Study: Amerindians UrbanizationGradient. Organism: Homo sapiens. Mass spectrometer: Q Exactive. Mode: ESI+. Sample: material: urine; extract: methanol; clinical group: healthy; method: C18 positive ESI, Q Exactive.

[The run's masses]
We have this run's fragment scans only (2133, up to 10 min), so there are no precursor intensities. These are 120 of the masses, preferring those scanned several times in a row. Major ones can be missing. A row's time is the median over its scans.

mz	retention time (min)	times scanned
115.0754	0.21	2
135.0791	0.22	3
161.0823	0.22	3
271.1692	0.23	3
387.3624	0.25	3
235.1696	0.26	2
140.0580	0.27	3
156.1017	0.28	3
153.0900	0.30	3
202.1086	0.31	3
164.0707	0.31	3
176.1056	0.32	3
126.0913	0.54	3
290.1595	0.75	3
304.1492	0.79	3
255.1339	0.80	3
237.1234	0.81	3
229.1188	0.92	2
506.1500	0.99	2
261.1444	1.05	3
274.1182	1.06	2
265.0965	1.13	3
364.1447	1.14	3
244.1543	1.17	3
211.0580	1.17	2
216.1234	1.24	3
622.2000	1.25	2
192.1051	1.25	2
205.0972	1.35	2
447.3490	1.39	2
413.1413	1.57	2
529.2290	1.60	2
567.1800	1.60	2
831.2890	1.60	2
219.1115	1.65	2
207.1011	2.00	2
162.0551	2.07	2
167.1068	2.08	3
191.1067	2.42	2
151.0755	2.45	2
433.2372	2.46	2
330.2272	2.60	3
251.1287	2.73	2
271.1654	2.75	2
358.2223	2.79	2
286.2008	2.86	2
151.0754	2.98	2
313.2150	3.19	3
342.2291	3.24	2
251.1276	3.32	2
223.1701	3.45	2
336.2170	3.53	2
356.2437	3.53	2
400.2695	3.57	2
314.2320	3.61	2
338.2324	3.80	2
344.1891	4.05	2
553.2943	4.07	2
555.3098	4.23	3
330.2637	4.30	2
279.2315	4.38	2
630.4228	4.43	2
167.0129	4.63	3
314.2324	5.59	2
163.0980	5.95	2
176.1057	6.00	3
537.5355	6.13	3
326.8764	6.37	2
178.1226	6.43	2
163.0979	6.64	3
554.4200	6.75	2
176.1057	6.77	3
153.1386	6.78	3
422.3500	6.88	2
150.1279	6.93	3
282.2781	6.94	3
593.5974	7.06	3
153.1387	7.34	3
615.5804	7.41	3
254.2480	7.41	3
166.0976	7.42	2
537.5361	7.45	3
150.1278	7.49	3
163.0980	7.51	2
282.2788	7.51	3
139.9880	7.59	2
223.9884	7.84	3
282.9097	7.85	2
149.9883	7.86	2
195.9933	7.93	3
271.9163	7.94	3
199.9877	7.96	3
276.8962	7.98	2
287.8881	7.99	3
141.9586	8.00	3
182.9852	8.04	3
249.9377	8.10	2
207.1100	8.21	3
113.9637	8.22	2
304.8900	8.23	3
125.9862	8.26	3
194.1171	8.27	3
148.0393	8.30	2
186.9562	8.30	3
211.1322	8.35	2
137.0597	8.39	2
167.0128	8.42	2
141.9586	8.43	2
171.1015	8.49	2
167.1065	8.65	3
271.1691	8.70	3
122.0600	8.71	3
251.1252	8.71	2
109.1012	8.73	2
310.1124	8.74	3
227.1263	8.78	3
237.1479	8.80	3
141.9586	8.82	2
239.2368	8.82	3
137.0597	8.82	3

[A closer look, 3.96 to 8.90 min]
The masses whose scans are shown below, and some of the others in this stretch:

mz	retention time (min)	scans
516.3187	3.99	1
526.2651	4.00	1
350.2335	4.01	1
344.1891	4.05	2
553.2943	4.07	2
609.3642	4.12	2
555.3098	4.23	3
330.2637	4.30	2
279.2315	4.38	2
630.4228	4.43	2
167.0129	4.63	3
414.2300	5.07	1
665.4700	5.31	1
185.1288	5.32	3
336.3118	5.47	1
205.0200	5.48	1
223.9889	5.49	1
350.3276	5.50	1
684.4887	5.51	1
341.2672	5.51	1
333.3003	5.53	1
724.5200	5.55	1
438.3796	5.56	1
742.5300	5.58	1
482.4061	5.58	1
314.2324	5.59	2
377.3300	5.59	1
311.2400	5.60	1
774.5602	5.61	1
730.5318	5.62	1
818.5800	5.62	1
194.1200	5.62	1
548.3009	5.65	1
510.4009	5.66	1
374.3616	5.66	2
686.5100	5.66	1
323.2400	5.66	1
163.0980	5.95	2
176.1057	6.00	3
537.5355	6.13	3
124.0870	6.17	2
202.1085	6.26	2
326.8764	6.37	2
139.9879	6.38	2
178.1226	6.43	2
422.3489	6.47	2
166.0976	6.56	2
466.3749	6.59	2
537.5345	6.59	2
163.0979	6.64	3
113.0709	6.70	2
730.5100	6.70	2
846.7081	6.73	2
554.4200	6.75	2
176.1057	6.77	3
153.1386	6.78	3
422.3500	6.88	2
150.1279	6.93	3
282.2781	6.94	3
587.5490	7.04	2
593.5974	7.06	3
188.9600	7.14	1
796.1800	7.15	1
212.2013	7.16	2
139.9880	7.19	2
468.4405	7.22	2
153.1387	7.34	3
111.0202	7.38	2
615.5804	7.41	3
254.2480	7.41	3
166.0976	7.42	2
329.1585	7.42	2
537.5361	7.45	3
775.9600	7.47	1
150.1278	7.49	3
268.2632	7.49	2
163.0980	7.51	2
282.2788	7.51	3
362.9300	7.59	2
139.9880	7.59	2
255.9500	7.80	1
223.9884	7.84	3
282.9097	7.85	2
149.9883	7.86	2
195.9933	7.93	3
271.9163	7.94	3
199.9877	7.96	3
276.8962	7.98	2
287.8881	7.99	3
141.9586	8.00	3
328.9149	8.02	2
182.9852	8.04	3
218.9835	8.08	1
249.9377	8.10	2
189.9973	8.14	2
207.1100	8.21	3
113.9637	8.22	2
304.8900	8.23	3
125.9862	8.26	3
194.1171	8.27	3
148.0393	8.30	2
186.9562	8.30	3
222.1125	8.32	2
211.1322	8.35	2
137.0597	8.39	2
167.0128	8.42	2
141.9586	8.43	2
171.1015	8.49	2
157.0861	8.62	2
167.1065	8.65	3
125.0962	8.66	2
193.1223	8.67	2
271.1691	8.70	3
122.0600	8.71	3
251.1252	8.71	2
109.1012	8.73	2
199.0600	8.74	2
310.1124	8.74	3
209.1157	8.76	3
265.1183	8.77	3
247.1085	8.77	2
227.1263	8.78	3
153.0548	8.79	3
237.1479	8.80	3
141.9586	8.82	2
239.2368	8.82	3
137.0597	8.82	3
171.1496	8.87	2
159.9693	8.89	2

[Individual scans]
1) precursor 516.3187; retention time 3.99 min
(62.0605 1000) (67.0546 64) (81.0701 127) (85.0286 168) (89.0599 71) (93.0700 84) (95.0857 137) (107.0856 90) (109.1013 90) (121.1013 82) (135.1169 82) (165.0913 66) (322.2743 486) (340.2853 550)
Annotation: The ion is C26H46NO9+.
Peaks:
- m/z 62.0605 C2H8NO+
- m/z 67.0546 C5H7+
- m/z 81.0701 C6H9+
- m/z 85.0286 C4H5O2+
- m/z 89.0599 C4H9O2+
- m/z 93.0700 C7H9+
- m/z 95.0857 C7H11+
- m/z 107.0856 C8H11+
- m/z 109.1013 C8H13+
- m/z 121.1013 C9H13+
- m/z 135.1169 C10H15+
- m/z 165.0913 C10H13O2+
- m/z 322.2743 C20H36NO2+
- m/z 340.2853 C20H38NO3+

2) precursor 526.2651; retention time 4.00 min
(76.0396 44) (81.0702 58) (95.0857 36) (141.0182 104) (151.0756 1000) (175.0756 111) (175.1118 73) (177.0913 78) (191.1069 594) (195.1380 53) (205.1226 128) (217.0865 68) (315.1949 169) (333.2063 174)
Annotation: C26H40NO10+; most likely C26H36O10 as [M+NH4]+. No structure assigned. Likely class: Organooxygen compounds.
Peaks:
- m/z 81.0702 C6H9+
- m/z 141.0182 C6H5O4+
- m/z 151.0756 C9H11O2+
- m/z 175.0756 C11H11O2+
- m/z 175.1118 C12H15O+
- m/z 177.0913 C11H13O2+
- m/z 191.1069 C12H15O2+
- m/z 195.1380 C12H19O2+
- m/z 205.1226 C13H17O2+
- m/z 217.0865 C13H13O3+
- m/z 315.1949 C20H27O3+
- m/z 333.2063 C20H29O4+

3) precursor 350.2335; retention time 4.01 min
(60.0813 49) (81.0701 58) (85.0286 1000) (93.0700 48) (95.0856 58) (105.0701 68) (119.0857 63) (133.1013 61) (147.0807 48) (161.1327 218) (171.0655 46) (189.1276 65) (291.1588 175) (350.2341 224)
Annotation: The ion is C20H32NO4+.
Peaks:
- m/z 60.0813 C3H10N+
- m/z 81.0701 C6H9+
- m/z 85.0286 C4H5O2+
- m/z 93.0700 C7H9+
- m/z 95.0856 C7H11+
- m/z 105.0701 C8H9+
- m/z 119.0857 C9H11+
- m/z 133.1013 C10H13+
- m/z 147.0807 C10H11O+
- m/z 161.1327 C12H17+
- m/z 171.0655 C8H11O4+
- m/z 189.1276 C13H17O+
- m/z 291.1588 C17H23O4+ (C3H9N lost)
- m/z 350.2341 precursor

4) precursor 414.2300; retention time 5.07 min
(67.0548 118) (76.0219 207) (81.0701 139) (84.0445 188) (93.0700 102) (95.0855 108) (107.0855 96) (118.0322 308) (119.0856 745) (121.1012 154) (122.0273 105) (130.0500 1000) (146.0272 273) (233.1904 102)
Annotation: Best ion formula, uncertain: C21H36NO5S+.
Peaks:
- m/z 67.0548 C5H7+
- m/z 76.0219 C2H6NS+
- m/z 81.0701 C6H9+
- m/z 84.0445 C4H6NO+
- m/z 93.0700 C7H9+
- m/z 95.0855 C7H11+
- m/z 107.0855 C8H11+
- m/z 118.0322 C4H8NOS+
- m/z 119.0856 C9H11+
- m/z 121.1012 C9H13+
- m/z 122.0273 C3H8NO2S+
- m/z 130.0500 C5H8NO3+
- m/z 146.0272 C5H8NO2S+
- m/z 233.1904 C16H25O+

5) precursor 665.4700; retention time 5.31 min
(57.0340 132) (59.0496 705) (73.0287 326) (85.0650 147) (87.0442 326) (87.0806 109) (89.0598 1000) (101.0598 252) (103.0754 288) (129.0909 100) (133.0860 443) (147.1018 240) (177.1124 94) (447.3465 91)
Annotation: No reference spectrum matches. Formula: undetermined. Low-mass fragments fit 147.1018 C7H15O3+, 89.0598 C4H9O2+, 87.0806 C5H11O+, 87.0442 C4H7O2+, 85.0650 C5H9O+, 73.0287 C3H5O2+, 59.0496 C3H7O+, 57.0340 C3H5O+.

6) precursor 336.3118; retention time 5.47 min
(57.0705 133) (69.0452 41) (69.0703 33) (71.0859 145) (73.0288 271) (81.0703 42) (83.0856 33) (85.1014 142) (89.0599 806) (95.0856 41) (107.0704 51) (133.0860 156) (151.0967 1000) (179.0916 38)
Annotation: [M+NH4]+ of C18H38O4; probably Triethylene Glycol Monododecyl Ether, CCCCCCCCCCCCOCCOCCOCCO or a near isomer. Likely class: Organooxygen compounds.
Peaks:
- m/z 57.0705 C4H9+
- m/z 71.0859 C5H11+
- m/z 73.0288 C3H5O2+
- m/z 81.0703 C6H9+
- m/z 85.1014 C6H13+
- m/z 95.0856 C7H11+
- m/z 107.0704 C4H11O3+
- m/z 151.0967 C6H15O4+

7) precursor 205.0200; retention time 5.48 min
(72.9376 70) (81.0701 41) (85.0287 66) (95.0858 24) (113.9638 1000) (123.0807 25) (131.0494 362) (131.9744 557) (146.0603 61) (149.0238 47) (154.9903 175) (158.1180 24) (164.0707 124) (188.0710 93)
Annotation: Reads as inorganic or metal-containing ion. This scan alone may not settle the call.

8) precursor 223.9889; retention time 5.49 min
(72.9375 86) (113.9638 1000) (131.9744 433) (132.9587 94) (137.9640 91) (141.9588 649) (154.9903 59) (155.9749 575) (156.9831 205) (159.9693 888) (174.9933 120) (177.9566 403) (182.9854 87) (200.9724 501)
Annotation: Reads as inorganic or metal-containing ion.

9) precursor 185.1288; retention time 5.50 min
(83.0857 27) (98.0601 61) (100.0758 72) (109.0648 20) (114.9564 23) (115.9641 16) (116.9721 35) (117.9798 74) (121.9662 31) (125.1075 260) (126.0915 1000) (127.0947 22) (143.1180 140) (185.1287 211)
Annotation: [M+H]+ of C9H16N2O2; best candidate, uncertain: N-[3-(2-oxopyrrolidin-1-yl)propyl]acetamide, CC(=O)NCCCN1CCCC1=O.
Candidates for C9H16N2O2 [M+H]+, with the chance of each:
- N-[3-(2-oxopyrrolidin-1-yl)propyl]acetamide, CC(=O)NCCCN1CCCC1=O, p=0.67
- something else, p=0.33
Peaks:
- m/z 98.0601 C5H8NO+ (C4H9NO lost)
- m/z 100.0758 C5H10NO+ (C4H7NO lost)
- m/z 125.1075 C7H13N2+ (C2H4O2 lost)
- m/z 126.0915 C7H12NO+ (C2H5NO lost)
- m/z 143.1180 C7H15N2O+ (C2H2O lost)
- m/z 185.1287 precursor

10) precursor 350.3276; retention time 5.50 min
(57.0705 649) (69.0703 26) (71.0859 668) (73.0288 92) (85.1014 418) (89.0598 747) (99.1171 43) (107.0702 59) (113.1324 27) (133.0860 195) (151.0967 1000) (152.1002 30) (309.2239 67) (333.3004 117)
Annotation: [M+NH4]+ of C19H40O4; a weak lead is 2-[2-(2-tridecoxyethoxy)ethoxy]ethanol, CCCCCCCCCCCCCOCCOCCOCCO or something close to it.
Peaks:
- m/z 57.0705 C4H9+
- m/z 71.0859 C5H11+
- m/z 73.0288 C3H5O2+
- m/z 85.1014 C6H13+
- m/z 99.1171 C7H15+
- m/z 107.0702 C4H11O3+
- m/z 151.0967 C6H15O4+
- m/z 333.3004 C19H41O4+ (NH3 lost)

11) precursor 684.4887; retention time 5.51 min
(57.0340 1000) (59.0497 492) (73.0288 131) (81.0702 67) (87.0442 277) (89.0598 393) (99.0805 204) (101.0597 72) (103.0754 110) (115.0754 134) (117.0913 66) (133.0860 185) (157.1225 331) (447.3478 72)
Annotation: Best ion formula, uncertain: C34H70NO12+.
Peaks:
- m/z 57.0340 C3H5O+
- m/z 59.0497 C3H7O+
- m/z 73.0288 C3H5O2+
- m/z 81.0702 C6H9+
- m/z 87.0442 C4H7O2+
- m/z 89.0598 C4H9O2+
- m/z 99.0805 C6H11O+
- m/z 101.0597 C5H9O2+
- m/z 103.0754 C5H11O2+
- m/z 115.0754 C6H11O2+
- m/z 117.0913 C6H13O2+
- m/z 133.0860 C6H13O3+
- m/z 157.1225 C9H17O2+

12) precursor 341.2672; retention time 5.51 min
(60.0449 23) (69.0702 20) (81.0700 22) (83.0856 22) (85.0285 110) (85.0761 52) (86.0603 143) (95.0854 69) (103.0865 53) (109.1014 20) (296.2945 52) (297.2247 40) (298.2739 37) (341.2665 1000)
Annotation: Appears at about the same time as scan 6, and the two masses fit one molecule, C18H38O4, as [M+NH4]+ there and [M+Na]+ here. From this scan alone: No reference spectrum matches. Formula: undetermined. Low-mass fragments fit 109.1014 C8H13+, 103.0865 C4H11N2O+, 95.0854 C7H11+, 86.0603 C4H8NO+, 85.0761 C4H9N2+, 85.0285 C4H5O2+, 83.0856 C6H11+, 81.0700 C6H9+, 69.0702 C5H9+, 60.0449 C2H6NO+.

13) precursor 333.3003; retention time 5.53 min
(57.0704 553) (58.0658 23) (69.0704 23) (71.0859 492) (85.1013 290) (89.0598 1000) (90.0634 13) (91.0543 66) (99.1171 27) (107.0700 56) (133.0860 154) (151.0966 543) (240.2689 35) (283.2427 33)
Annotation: Elutes with scan 10, and together they fit one molecule, C19H40O4, as [M+NH4]+ there and [M+H]+ here. [M+H]+ of C19H40O4; a weak lead is 2-[2-(2-tridecoxyethoxy)ethoxy]ethanol, CCCCCCCCCCCCCOCCOCCOCCO or something close to it. Likely class: Organooxygen compounds.
Peaks:
- m/z 57.0704 C4H9+
- m/z 71.0859 C5H11+
- m/z 85.1013 C6H13+
- m/z 91.0543 C7H7+
- m/z 107.0700 C4H11O3+
- m/z 151.0966 C6H15O4+

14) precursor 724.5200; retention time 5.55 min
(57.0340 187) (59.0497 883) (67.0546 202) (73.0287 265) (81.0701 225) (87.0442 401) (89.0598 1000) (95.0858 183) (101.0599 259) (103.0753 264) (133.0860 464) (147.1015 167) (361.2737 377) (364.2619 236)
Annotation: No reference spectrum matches. Formula candidates: C37H74NO12+, score 0.47. Low-mass fragments fit 101.0599 C5H9O2+, 95.0858 C7H11+, 89.0598 C4H9O2+, 87.0442 C4H7O2+, 81.0701 C6H9+, 73.0287 C3H5O2+, 67.0546 C5H7+, 59.0497 C3H7O+, 57.0340 C3H5O+.

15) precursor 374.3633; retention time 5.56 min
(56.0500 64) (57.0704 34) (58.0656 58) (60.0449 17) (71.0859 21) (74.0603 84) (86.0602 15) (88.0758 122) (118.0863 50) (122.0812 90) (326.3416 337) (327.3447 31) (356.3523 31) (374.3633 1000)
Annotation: [M+H]+ of C22H47NO3; a weak lead is N,N-bis(2-hydroxyethyl)octadecan-1-amine oxide, CCCCCCCCCCCCCCCCCC[N+]([O-])(CCO)CCO or something close to it. Likely class: Organonitrogen compounds.
Peaks:
- m/z 56.0500 C3H6N+
- m/z 57.0704 C4H9+
- m/z 58.0656 C3H8N+
- m/z 60.0449 C2H6NO+
- m/z 71.0859 C5H11+
- m/z 74.0603 C3H8NO+
- m/z 86.0602 C4H8NO+
- m/z 88.0758 C4H10NO+
- m/z 118.0863 C5H12NO2+
- m/z 122.0812 C4H12NO3+
- m/z 326.3416 C21H44NO+ (CH4O2 lost)
- m/z 356.3523 C22H46NO2+ (H2O lost)
- m/z 374.3633 precursor

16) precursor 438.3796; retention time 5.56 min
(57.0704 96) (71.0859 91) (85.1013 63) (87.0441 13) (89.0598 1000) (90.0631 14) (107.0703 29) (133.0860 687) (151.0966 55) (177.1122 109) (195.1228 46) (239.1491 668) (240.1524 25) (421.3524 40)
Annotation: C23H52NO6+; most likely C23H48O6 as [M+NH4]+. No structure assigned. Likely class: Organooxygen compounds.
Candidates for C23H48O6 [M+NH4]+, with the chance of each:
- 2-[2-[2-[2-(2-tridecoxyethoxy)ethoxy]ethoxy]ethoxy]ethanol, CCCCCCCCCCCCCOCCOCCOCCOCCOCCO, p=0.20
- CCCCCCCCCCCC(C)OCCOCCOCCOCCOCCO (in silico), p=0.11
- something else, p=0.69
Peaks:
- m/z 57.0704 C4H9+
- m/z 71.0859 C5H11+
- m/z 85.1013 C6H13+
- m/z 151.0966 C6H15O4+
- m/z 195.1228 C8H19O5+
- m/z 239.1491 C10H23O6+

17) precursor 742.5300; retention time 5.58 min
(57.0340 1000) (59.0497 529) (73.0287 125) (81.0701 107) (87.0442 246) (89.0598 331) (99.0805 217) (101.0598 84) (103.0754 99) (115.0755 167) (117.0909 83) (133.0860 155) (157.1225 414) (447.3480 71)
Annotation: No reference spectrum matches. Formula: undetermined. Low-mass fragments fit 157.1225 C9H17O2+, 115.0755 C6H11O2+, 89.0598 C4H9O2+, 87.0442 C4H7O2+, 81.0701 C6H9+, 73.0287 C3H5O2+, 59.0497 C3H7O+, 57.0340 C3H5O+.

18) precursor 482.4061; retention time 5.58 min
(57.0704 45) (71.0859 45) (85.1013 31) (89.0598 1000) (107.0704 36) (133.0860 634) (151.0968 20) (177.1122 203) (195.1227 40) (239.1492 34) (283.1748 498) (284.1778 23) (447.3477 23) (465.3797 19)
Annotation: C25H56NO7+; most likely C25H52O7 as [M+NH4]+. No structure assigned. Likely class: Organooxygen compounds.
Candidates for C25H52O7 [M+NH4]+, with the chance of each:
- CCCCCCCCCCCCCOCCOCCOCCOCCOCCOCCO, p=0.27
- CCCCCCCCCCCC(C)OCCOCCOCCOCCOCCOCCO (in silico), p=0.08
- something else, p=0.65
Peaks:
- m/z 57.0704 C4H9+
- m/z 71.0859 C5H11+
- m/z 283.1748 C12H27O7+

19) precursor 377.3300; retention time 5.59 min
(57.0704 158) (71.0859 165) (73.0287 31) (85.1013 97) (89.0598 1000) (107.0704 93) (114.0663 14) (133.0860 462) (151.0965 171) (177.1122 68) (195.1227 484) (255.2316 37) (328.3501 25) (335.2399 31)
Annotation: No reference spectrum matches. Formula: undetermined. Low-mass fragments fit 107.0704 C4H11O3+, 89.0598 C4H9O2+, 85.1013 C6H13+, 71.0859 C5H11+, 57.0704 C4H9+.

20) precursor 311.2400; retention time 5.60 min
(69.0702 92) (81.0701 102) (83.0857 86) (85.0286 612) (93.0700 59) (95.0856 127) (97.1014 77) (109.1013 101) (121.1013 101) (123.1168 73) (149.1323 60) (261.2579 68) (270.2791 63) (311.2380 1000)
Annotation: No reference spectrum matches. Formula: undetermined. Low-mass fragments fit 149.1323 C11H17+, 123.1168 C9H15+, 121.1013 C9H13+, 109.1013 C8H13+, 97.1014 C7H13+, 95.0856 C7H11+, 93.0700 C7H9+, 85.0286 C4H5O2+, 83.0857 C6H11+, 81.0701 C6H9+, 69.0702 C5H9+.

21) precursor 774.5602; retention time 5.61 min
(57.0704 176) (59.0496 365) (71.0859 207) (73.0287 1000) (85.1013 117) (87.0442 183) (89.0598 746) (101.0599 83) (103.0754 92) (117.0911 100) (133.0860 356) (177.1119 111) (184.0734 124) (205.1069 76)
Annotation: Best ion formula, uncertain: C38H80NO14+.
Candidates for C38H76O14 [M+NH4]+, with the chance of each:
- CCCCCCCCCCCCCOCCOCCOCCOCCOCCOCCOCCOCCOCCOCCOCCOCCOC=O (in silico), p=0.08
- CCCCCCCCCCCCCOCCOCCOCCOCCOCCOCCOCCOCCOCCOCCOCCOCCC(=O)O, p=0.04
- something else, p=0.88
Peaks:
- m/z 57.0704 C4H9+
- m/z 59.0496 C3H7O+
- m/z 71.0859 C5H11+
- m/z 73.0287 C3H5O2+
- m/z 85.1013 C6H13+
- m/z 87.0442 C4H7O2+
- m/z 89.0598 C4H9O2+
- m/z 101.0599 C5H9O2+
- m/z 103.0754 C5H11O2+
- m/z 117.0911 C6H13O2+
- m/z 133.0860 C6H13O3+
- m/z 177.1119 C8H17O4+
- m/z 205.1069 C9H17O5+

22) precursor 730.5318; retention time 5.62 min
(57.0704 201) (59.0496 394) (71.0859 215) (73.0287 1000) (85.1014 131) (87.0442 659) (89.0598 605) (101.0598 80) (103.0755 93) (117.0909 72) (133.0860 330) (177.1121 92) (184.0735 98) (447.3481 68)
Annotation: C36H76NO13+; most likely C36H72O13 as [M+NH4]+. No structure assigned. This scan alone may not settle the call.
Candidates for C36H72O13 [M+NH4]+, with the chance of each:
- CCCCCCCCCCCCCC(=O)OCCOCCOCCOCCOCCOCCOCCOCCOCCOCCOCCO, p=0.50
- something else, p=0.50
Peaks:
- m/z 57.0704 C4H9+
- m/z 59.0496 C3H7O+
- m/z 71.0859 C5H11+
- m/z 73.0287 C3H5O2+
- m/z 85.1014 C6H13+
- m/z 87.0442 C4H7O2+
- m/z 89.0598 C4H9O2+
- m/z 101.0598 C5H9O2+
- m/z 103.0755 C5H11O2+
- m/z 117.0909 C6H13O2+
- m/z 133.0860 C6H13O3+
- m/z 177.1121 C8H17O4+

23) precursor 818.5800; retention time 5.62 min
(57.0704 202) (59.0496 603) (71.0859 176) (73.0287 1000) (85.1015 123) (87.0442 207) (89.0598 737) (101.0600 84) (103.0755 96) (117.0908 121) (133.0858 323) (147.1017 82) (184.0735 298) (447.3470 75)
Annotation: Best ion formula, uncertain: C40H84NO15+.
Candidates for C40H80O15 [M+NH4]+, with the chance of each:
- CCCCCCCCCCCCCOCCOCCOCCOCCOCCOCCOCCOCCOCCOCCOCCOCCOCCC(=O)O, p=0.16
- CCCCCCCCCCCCCOCCOCCOCCOCCOCCOCCOCCOCCOCCOCCOCCOCCOCC(=O)OC, p=0.04
- something else, p=0.80
Peaks:
- m/z 57.0704 C4H9+
- m/z 59.0496 C3H7O+
- m/z 71.0859 C5H11+
- m/z 73.0287 C3H5O2+
- m/z 85.1015 C6H13+
- m/z 87.0442 C4H7O2+
- m/z 89.0598 C4H9O2+
- m/z 101.0600 C5H9O2+
- m/z 103.0755 C5H11O2+
- m/z 117.0908 C6H13O2+
- m/z 133.0858 C6H13O3+
- m/z 147.1017 C7H15O3+
- m/z 447.3470 C28H47O4+

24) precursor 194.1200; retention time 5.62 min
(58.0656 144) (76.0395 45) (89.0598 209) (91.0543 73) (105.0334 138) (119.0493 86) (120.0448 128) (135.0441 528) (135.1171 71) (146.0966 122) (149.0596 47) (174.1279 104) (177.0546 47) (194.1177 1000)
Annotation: C11H16NO2+; most likely C11H15NO2 as [M+H]+. No structure assigned.
Peaks:
- m/z 58.0656 C3H8N+
- m/z 76.0395 C2H6NO2+
- m/z 91.0543 C7H7+
- m/z 105.0334 C7H5O+ (C4H11NO lost)
- m/z 119.0493 C8H7O+ (C3H9NO lost)
- m/z 120.0448 C7H6NO+ (C4H10O lost)
- m/z 135.0441 C8H7O2+ (C3H9N lost)
- m/z 135.1171 C10H15+ (CHNO2 lost)
- m/z 146.0966 C10H12N+ (CH4O2 lost)
- m/z 149.0596 C9H9O2+ (C2H7N lost)
- m/z 194.1177 precursor

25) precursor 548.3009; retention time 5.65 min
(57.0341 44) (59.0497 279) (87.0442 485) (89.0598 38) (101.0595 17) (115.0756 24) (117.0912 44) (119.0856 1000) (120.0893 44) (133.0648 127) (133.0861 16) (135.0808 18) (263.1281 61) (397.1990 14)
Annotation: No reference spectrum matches. Formula candidates: C33H42NO6+, score 0.69. If C33H42NO6+: assigned product ions: 263.1281 C15H19O4+, 133.0648 C9H9O+, 119.0856 C9H11+, 117.0912 C6H13O2+, 87.0442 C4H7O2+, 59.0497 C3H7O+, 57.0341 C3H5O+.

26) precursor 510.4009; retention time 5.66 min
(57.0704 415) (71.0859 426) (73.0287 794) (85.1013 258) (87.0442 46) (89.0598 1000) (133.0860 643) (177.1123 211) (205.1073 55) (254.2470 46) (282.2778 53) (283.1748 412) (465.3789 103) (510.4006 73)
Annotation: C26H56NO8+; most likely C26H52O8 as [M+NH4]+. No structure assigned.
Peaks:
- m/z 57.0704 C4H9+
- m/z 71.0859 C5H11+
- m/z 73.0287 C3H5O2+
- m/z 85.1013 C6H13+
- m/z 87.0442 C4H7O2+
- m/z 89.0598 C4H9O2+
- m/z 133.0860 C6H13O3+
- m/z 177.1123 C8H17O4+
- m/z 205.1073 C9H17O5+
- m/z 254.2470 C16H32NO+
- m/z 283.1748 C12H27O7+
- m/z 465.3789 C25H53O7+ (CH3NO lost)
- m/z 510.4006 precursor

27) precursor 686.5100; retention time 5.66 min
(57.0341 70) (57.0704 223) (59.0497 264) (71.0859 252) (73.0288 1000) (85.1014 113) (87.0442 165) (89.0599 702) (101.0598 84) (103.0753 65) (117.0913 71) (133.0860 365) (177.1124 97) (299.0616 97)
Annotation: Best ion formula, uncertain: C38H73NO7P+. Another ion of the same compound would help confirm this.
Peaks:
- m/z 57.0341 C3H5O+
- m/z 57.0704 C4H9+
- m/z 59.0497 C3H7O+
- m/z 71.0859 C5H11+
- m/z 73.0288 C3H5O2+
- m/z 85.1014 C6H13+
- m/z 87.0442 C4H7O2+
- m/z 101.0598 C5H9O2+
- m/z 103.0753 C5H11O2+
- m/z 117.0913 C6H13O2+

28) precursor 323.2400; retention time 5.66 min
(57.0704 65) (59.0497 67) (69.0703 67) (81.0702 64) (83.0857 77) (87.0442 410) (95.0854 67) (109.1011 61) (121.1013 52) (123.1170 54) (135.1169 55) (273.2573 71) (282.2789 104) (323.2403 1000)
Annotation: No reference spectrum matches. Formula: undetermined. Low-mass fragments fit 135.1169 C10H15+, 123.1170 C9H15+, 121.1013 C9H13+, 109.1011 C8H13+, 95.0854 C7H11+, 87.0442 C4H7O2+, 83.0857 C6H11+, 81.0702 C6H9+, 69.0703 C5H9+, 59.0497 C3H7O+, 57.0704 C4H9+.

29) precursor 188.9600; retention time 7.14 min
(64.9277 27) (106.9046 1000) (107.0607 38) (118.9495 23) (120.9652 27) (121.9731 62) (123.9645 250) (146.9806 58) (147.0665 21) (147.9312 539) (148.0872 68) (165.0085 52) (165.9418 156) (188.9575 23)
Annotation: Reads as inorganic or metal-containing ion.

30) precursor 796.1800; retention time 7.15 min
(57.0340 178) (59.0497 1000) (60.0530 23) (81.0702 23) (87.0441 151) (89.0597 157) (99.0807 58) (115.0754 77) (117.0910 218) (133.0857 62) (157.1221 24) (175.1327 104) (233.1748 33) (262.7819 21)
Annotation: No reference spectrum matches. Formula: undetermined. Low-mass fragments fit 99.0807 C6H11O+, 89.0597 C4H9O2+, 87.0441 C4H7O2+, 59.0497 C3H7O+, 57.0340 C3H5O+.

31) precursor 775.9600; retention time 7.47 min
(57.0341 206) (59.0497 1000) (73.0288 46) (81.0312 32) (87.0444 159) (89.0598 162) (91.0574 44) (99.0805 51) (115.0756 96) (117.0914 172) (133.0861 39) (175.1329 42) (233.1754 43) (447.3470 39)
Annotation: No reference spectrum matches. Formula: undetermined. Low-mass fragments fit 117.0914 C6H13O2+, 115.0756 C6H11O2+, 89.0598 C4H9O2+, 87.0444 C4H7O2+, 59.0497 C3H7O+, 57.0341 C3H5O+.

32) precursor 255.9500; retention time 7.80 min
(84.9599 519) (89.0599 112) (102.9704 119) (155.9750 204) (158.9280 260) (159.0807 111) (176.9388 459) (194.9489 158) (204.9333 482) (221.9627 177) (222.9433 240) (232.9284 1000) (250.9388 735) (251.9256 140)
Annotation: Reads as inorganic or metal-containing ion.

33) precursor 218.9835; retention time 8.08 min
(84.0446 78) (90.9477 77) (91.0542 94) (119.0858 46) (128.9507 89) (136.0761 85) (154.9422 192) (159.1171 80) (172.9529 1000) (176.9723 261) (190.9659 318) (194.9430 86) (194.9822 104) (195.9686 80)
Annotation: Reads as inorganic or metal-containing ion.

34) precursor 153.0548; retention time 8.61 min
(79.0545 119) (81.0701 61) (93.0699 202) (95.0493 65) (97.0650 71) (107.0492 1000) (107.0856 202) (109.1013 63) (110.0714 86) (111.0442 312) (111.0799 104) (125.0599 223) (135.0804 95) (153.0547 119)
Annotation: The ion is C8H9O3+.
Peaks:
- m/z 79.0545 C6H7+ (C2H2O3 lost)
- m/z 81.0701 C6H9+ (C2O3 lost)
- m/z 95.0493 C6H7O+ (C2H2O2 lost)
- m/z 97.0650 C6H9O+ (C2O2 lost)
- m/z 107.0492 C7H7O+ (CH2O2 lost)
- m/z 111.0442 C6H7O2+ (C2H2O lost)
- m/z 125.0599 C7H9O2+ (CO lost)
- m/z 153.0547 precursor

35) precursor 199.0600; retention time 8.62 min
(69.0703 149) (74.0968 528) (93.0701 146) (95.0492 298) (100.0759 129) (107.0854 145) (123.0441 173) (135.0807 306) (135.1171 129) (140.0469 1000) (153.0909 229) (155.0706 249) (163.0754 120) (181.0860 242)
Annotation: C9H11O5+; most likely C9H10O5 as [M+H]+. No structure assigned. Likely class: Benzene and substituted derivatives.
Candidates for C9H10O5 [M+H]+, with the chance of each:
- Syringic acid, COc1cc(C(=O)O)cc(OC)c1O, p=0.23
- 3-Hydroxy-4,5-dimethoxybenzoic acid, COc1cc(C(=O)O)cc(O)c1OC, p=0.16
- something else, p=0.61
Peaks:
- m/z 69.0703 C5H9+
- m/z 93.0701 C7H9+
- m/z 95.0492 C6H7O+
- m/z 123.0441 C7H7O2+ (C2H4O3 lost)
- m/z 140.0469 C7H8O3+•
- m/z 155.0706 C8H11O3+ (CO2 lost)

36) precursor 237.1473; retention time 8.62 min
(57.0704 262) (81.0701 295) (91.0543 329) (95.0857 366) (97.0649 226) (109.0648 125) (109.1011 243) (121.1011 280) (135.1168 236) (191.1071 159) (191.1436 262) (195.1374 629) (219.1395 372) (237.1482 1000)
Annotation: The ion is C14H21O3+.
Peaks:
- m/z 57.0704 C4H9+
- m/z 81.0701 C6H9+
- m/z 91.0543 C7H7+
- m/z 95.0857 C7H11+
- m/z 97.0649 C6H9O+
- m/z 109.0648 C7H9O+
- m/z 109.1011 C8H13+
- m/z 121.1011 C9H13+
- m/z 135.1168 C10H15+
- m/z 191.1071 C12H15O2+ (C2H6O lost)
- m/z 191.1436 C13H19O+ (CH2O2 lost)
- m/z 195.1374 C12H19O2+ (C2H2O lost)
- m/z 237.1482 precursor

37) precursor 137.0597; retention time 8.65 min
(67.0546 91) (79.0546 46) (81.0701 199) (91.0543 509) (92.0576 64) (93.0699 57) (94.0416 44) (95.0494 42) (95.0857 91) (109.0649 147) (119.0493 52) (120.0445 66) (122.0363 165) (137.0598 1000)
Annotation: The ion is C8H9O2+. Possibly formed in the source.
Peaks:
- m/z 67.0546 C5H7+ (C3H2O2 lost)
- m/z 79.0546 C6H7+ (C2H2O2 lost)
- m/z 81.0701 C6H9+ (C2O2 lost)
- m/z 91.0543 C7H7+ (CH2O2 lost)
- m/z 93.0699 C7H9+ (CO2 lost)
- m/z 95.0494 C6H7O+ (C2H2O lost)
- m/z 109.0649 C7H9O+ (CO lost)
- m/z 119.0493 C8H7O+ (H2O lost)
- m/z 122.0363 C7H6O2+•
- m/z 137.0598 precursor

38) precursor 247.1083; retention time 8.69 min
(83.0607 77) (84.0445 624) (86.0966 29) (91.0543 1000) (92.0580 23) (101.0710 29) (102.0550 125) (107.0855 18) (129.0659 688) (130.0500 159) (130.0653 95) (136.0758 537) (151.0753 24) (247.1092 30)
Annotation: The ion is C13H15N2O3+. Likely class: Carboxylic acids and derivatives.
Peaks:
- m/z 83.0607 C4H7N2+
- m/z 84.0445 C4H6NO+
- m/z 91.0543 C7H7+
- m/z 102.0550 C4H8NO2+
- m/z 129.0659 C5H9N2O2+
- m/z 130.0500 C5H8NO3+
- m/z 130.0653 C9H8N+
- m/z 136.0758 C8H10NO+
- m/z 247.1092 precursor

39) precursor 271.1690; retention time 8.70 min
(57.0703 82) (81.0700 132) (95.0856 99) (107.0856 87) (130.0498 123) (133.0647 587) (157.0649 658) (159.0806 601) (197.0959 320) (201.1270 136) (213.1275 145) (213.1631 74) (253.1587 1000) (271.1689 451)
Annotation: C18H22O2, seen as [M+H]+. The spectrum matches Estrone, O=C1CCC2C3CCc4cc(O)ccc4C3CCC12C (MSI level 2).
Peaks:
- m/z 81.0700 C6H9+
- m/z 95.0856 C7H11+
- m/z 107.0856 C8H11+
- m/z 133.0647 C9H9O+
- m/z 157.0649 C11H9O+
- m/z 159.0806 C11H11O+
- m/z 197.0959 C14H13O+ (C4H10O lost)
- m/z 201.1270 C14H17O+ (C4H6O lost)
- m/z 213.1275 C15H17O+ (C3H6O lost)
- m/z 253.1587 C18H21O+ (H2O lost)
- m/z 271.1689 precursor

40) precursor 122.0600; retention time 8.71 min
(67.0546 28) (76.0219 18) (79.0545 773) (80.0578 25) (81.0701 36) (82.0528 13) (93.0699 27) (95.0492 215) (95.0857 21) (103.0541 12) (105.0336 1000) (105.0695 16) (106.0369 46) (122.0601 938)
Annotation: The ion is C7H8NO+. Likely class: Benzene and substituted derivatives.
Peaks:
- m/z 79.0545 C6H7+ (HNCO lost)
- m/z 95.0492 C6H7O+ (HCN lost)
- m/z 105.0336 C7H5O+ (NH3 lost)
- m/z 122.0601 precursor

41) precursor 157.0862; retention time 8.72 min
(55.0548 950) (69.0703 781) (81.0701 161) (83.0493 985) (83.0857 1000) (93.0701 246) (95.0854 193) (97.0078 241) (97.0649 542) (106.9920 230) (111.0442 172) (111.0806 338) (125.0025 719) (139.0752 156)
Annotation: The ion is C8H13O3+.
Peaks:
- m/z 55.0548 C4H7+
- m/z 69.0703 C5H9+ (C3H4O3 lost)
- m/z 81.0701 C6H9+ (C2H4O3 lost)
- m/z 83.0493 C5H7O+ (C3H6O2 lost)
- m/z 83.0857 C6H11+ (C2H2O3 lost)
- m/z 93.0701 C7H9+ (CH2O2 + H2O lost)
- m/z 95.0854 C7H11+ (CH2O3 lost)
- m/z 97.0649 C6H9O+ (C2H4O2 lost)
- m/z 111.0442 C6H7O2+ (C2H6O lost)
- m/z 111.0806 C7H11O+ (CH2O2 lost)
- m/z 139.0752 C8H11O2+ (H2O lost)

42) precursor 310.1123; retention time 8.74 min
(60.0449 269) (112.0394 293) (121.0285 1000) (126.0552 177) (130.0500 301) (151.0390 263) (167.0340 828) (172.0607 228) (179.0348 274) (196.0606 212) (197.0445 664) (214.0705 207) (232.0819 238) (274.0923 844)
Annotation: Neutral formula C11H19NO9 ([M+H]+); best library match N-acetylneuraminate, SMILES CC(O)=NC1C(O)CC(O)(C(=O)O)OC1C(O)C(O)CO. Ambiguous: Aceneuramic acid (CC(=O)NC(C(O)CC(=O)C(=O)O)C(O)C(O)C(O)CO) fits too. (Organic oxygen compounds > Organooxygen compounds).
Peaks:
- m/z 60.0449 C2H6NO+
- m/z 112.0394 C5H6NO2+
- m/z 121.0285 C7H5O2+
- m/z 126.0552 C6H8NO2+
- m/z 130.0500 C5H8NO3+
- m/z 151.0390 C8H7O3+
- m/z 167.0340 C8H7O4+
- m/z 172.0607 C7H10NO4+
- m/z 179.0348 C9H7O4+
- m/z 196.0606 C9H10NO4+
- m/z 197.0445 C9H9O5+
- m/z 214.0705 C9H12NO5+
- m/z 232.0819 C9H14NO6+ (C2H6O3 lost)
- m/z 274.0923 C11H16NO7+ (2 H2O lost)

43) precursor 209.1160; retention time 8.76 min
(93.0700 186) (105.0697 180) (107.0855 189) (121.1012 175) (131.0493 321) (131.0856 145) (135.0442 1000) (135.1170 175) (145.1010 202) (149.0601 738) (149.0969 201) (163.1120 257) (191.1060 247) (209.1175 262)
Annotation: The ion is C12H17O3+.
Peaks:
- m/z 93.0700 C7H9+
- m/z 105.0697 C8H9+
- m/z 107.0855 C8H11+
- m/z 121.1012 C9H13+ (C3H4O3 lost)
- m/z 131.0493 C9H7O+
- m/z 131.0856 C10H11+ (C2H6O3 lost)
- m/z 135.0442 C8H7O2+ (C4H10O lost)
- m/z 135.1170 C10H15+ (C2H2O3 lost)
- m/z 145.1010 C11H13+ (CH2O2 + H2O lost)
- m/z 149.0601 C9H9O2+ (C3H8O lost)
- m/z 149.0969 C10H13O+ (C2H4O2 lost)
- m/z 163.1120 C11H15O+ (CH2O2 lost)
- m/z 191.1060 C12H15O2+ (H2O lost)
- m/z 209.1175 precursor

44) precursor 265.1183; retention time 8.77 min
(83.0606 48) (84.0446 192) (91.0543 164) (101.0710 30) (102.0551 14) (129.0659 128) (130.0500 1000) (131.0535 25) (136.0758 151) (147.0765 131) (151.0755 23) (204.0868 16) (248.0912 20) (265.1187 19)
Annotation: [M+H]+, C13H16N2O4, NC(=O)CCC(NC(=O)Cc1ccccc1)C(=O)O, Phenylacetylglutamine [level 2].
Peaks:
- m/z 83.0606 C4H7N2+
- m/z 84.0446 C4H6NO+
- m/z 91.0543 C7H7+ benzyl/tropylium
- m/z 101.0710 C4H9N2O+
- m/z 102.0551 C4H8NO2+
- m/z 129.0659 C5H9N2O2+
- m/z 130.0500 C5H8NO3+ (piece *C(CCC(N)=O)C(=O)O)
- m/z 136.0758 C8H10NO+ (piece *NC(=O)Cc1ccccc1)
- m/z 147.0765 C5H11N2O3+ (piece *NC(CCC(N)=O)C(=O)O)
- m/z 248.0912 C13H14NO4+ (NH3 lost)
- m/z 265.1187 precursor

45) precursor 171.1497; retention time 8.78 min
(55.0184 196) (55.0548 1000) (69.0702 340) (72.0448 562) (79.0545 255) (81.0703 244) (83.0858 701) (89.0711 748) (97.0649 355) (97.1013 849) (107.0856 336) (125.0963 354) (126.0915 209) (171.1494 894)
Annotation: The ion is C9H19N2O+.
Peaks:
- m/z 55.0184 C3H3O+
- m/z 55.0548 C4H7+
- m/z 69.0702 C5H9+
- m/z 72.0448 C3H6NO+ (C6H13N lost)
- m/z 79.0545 C6H7+
- m/z 81.0703 C6H9+ (C3H10N2O lost)
- m/z 83.0858 C6H11+ (C3H8N2O lost)
- m/z 89.0711 C3H9N2O+ (C6H10 lost)
- m/z 97.0649 C6H9O+ (C3H10N2 lost)
- m/z 97.1013 C7H13+ (C2H6N2O lost)
- m/z 107.0856 C8H11+
- m/z 125.0963 C8H13O+ (CH6N2 lost)
- m/z 126.0915 C7H12NO+ (C2H7N lost)
- m/z 171.1494 precursor

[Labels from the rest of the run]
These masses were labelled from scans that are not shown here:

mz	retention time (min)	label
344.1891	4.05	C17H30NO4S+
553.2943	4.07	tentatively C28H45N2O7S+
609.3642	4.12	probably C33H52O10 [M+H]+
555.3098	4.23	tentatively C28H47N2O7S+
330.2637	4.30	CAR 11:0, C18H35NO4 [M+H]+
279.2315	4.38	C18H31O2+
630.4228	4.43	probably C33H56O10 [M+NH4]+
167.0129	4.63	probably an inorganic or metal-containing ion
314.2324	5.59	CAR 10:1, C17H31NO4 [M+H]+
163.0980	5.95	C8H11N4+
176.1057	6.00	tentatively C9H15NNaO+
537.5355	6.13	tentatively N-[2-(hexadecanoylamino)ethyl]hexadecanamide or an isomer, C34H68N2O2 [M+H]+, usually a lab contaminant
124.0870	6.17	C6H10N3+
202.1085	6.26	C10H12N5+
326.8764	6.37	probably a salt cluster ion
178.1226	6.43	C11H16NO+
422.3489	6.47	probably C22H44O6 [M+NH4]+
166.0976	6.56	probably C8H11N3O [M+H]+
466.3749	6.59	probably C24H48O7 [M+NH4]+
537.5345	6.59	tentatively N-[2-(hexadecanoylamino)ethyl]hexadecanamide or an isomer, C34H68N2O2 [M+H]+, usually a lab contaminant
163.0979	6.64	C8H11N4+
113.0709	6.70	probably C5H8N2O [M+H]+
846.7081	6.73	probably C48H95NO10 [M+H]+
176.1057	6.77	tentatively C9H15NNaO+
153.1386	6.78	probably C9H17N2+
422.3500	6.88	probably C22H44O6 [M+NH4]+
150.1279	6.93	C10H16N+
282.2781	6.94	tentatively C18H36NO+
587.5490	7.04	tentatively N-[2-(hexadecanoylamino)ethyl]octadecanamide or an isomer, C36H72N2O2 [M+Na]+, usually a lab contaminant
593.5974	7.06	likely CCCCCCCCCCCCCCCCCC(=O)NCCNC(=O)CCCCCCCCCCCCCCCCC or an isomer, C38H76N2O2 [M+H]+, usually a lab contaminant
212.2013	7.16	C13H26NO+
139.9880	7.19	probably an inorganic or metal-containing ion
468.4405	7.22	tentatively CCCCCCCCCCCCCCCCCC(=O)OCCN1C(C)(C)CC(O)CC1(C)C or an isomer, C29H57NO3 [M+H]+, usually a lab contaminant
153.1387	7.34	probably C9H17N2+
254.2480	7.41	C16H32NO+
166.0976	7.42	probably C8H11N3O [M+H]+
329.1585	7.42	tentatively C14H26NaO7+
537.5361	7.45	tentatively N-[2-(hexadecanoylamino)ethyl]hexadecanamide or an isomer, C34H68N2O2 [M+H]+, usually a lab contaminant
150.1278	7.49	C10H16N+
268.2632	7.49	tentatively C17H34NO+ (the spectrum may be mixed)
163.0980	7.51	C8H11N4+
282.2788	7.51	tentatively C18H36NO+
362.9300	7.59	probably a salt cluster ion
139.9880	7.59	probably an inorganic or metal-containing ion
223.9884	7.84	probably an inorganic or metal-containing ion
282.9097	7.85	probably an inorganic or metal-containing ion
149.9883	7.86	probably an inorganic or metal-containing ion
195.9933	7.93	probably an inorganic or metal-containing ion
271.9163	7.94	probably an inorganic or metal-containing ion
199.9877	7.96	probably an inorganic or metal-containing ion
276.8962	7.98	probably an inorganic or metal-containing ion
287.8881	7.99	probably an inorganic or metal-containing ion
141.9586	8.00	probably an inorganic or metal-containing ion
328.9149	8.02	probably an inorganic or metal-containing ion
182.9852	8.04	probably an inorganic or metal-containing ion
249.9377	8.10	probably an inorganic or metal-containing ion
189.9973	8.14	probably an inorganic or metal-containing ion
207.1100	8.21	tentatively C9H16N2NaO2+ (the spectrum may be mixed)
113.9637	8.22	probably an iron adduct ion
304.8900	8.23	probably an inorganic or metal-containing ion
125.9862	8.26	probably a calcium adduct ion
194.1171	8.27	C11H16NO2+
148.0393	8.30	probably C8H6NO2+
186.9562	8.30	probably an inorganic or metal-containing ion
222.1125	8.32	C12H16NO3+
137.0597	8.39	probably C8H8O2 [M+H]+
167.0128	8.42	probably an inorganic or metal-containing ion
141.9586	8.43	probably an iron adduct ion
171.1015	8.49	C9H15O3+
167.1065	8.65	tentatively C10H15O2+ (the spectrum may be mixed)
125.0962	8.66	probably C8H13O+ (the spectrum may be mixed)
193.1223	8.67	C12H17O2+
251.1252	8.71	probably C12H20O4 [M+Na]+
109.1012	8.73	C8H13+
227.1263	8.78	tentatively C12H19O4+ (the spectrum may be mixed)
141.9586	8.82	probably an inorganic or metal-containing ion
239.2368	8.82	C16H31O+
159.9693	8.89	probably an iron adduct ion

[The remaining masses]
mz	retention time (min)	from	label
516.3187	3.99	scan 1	C26H46NO9+
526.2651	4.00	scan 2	probably C26H36O10 [M+NH4]+
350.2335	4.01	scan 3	C20H32NO4+
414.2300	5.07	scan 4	tentatively C21H36NO5S+
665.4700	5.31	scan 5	no label
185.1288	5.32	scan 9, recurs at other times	tentatively N-[3-(2-oxopyrrolidin-1-yl)propyl]acetamide, C9H16N2O2 [M+H]+ (perhaps background, or a peak's tail)
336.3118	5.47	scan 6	likely Triethylene Glycol Monododecyl Ether or an isomer, C18H38O4 [M+NH4]+, usually a lab contaminant
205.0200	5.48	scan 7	probably an inorganic or metal-containing ion
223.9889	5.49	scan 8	probably an inorganic or metal-containing ion
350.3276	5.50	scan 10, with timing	probably [M+NH4]+ of the molecule that gives 333.3003 (tentatively 2-[2-(2-tridecoxyethoxy)ethoxy]ethanol or an isomer), usually a lab contaminant
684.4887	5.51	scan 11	tentatively C34H70NO12+
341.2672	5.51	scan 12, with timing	probably [M+Na]+ of the molecule that gives 336.3118 (likely Triethylene Glycol Monododecyl Ether or an isomer), usually a lab contaminant
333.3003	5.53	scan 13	tentatively 2-[2-(2-tridecoxyethoxy)ethoxy]ethanol or an isomer, C19H40O4 [M+H]+, usually a lab contaminant
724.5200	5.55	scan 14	no label
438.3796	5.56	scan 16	probably C23H48O6 [M+NH4]+, in a PEG-type series, so probably a contaminant
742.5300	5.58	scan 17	no label
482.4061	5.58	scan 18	probably C25H52O7 [M+NH4]+, in a PEG-type series, so probably a contaminant
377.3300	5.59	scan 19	no label
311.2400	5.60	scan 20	no label
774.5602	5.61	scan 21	tentatively C38H80NO14+
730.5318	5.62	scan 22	probably C36H72O13 [M+NH4]+
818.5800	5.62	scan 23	tentatively C40H84NO15+
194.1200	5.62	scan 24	probably C11H15NO2 [M+H]+
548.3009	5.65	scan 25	no label
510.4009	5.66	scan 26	probably C26H52O8 [M+NH4]+, in a PEG-type series, so probably a contaminant
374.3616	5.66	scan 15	tentatively N,N-bis(2-hydroxyethyl)octadecan-1-amine oxide or an isomer, C22H47NO3 [M+H]+, usually a lab contaminant
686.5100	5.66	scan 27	tentatively C38H73NO7P+
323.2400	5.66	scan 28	no label
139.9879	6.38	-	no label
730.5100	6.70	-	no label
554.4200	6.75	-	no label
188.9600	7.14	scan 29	probably an inorganic or metal-containing ion
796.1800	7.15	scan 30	no label
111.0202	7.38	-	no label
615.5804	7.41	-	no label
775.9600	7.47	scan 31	no label
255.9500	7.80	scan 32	probably an inorganic or metal-containing ion
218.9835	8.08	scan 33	probably an inorganic or metal-containing ion
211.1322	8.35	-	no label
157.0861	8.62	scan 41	C8H13O3+
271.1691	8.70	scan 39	putatively Estrone, C18H22O2 [M+H]+
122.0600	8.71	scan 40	C7H8NO+
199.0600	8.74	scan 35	probably C9H10O5 [M+H]+
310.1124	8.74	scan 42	putatively N-acetylneuraminate or an isomer, C11H19NO9 [M+H]+
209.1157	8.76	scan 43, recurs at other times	C12H17O3+ (perhaps background, or a peak's tail)
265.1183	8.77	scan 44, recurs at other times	putatively Phenylacetylglutamine, C13H16N2O4 [M+H]+ (perhaps background, or a peak's tail)
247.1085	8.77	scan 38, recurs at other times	C13H15N2O3+ (perhaps background, or a peak's tail)
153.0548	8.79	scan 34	C8H9O3+
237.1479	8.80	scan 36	C14H21O3+
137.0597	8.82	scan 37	C8H9O2+
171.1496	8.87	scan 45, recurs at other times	C9H19N2O+ (perhaps background, or a peak's tail)

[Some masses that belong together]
- At 5.47 min, 2 masses probably come from one molecule, likely Triethylene Glycol Monododecyl Ether or an isomer (C18H38O4), usually a lab contaminant: 336.3118 [M+NH4]+ and 341.2672 [M+Na]+.
- At 5.53 min, 2 masses probably come from one molecule, tentatively 2-[2-(2-tridecoxyethoxy)ethoxy]ethanol or an isomer (C19H40O4), usually a lab contaminant: 333.3003 [M+H]+ and 350.3276 [M+NH4]+.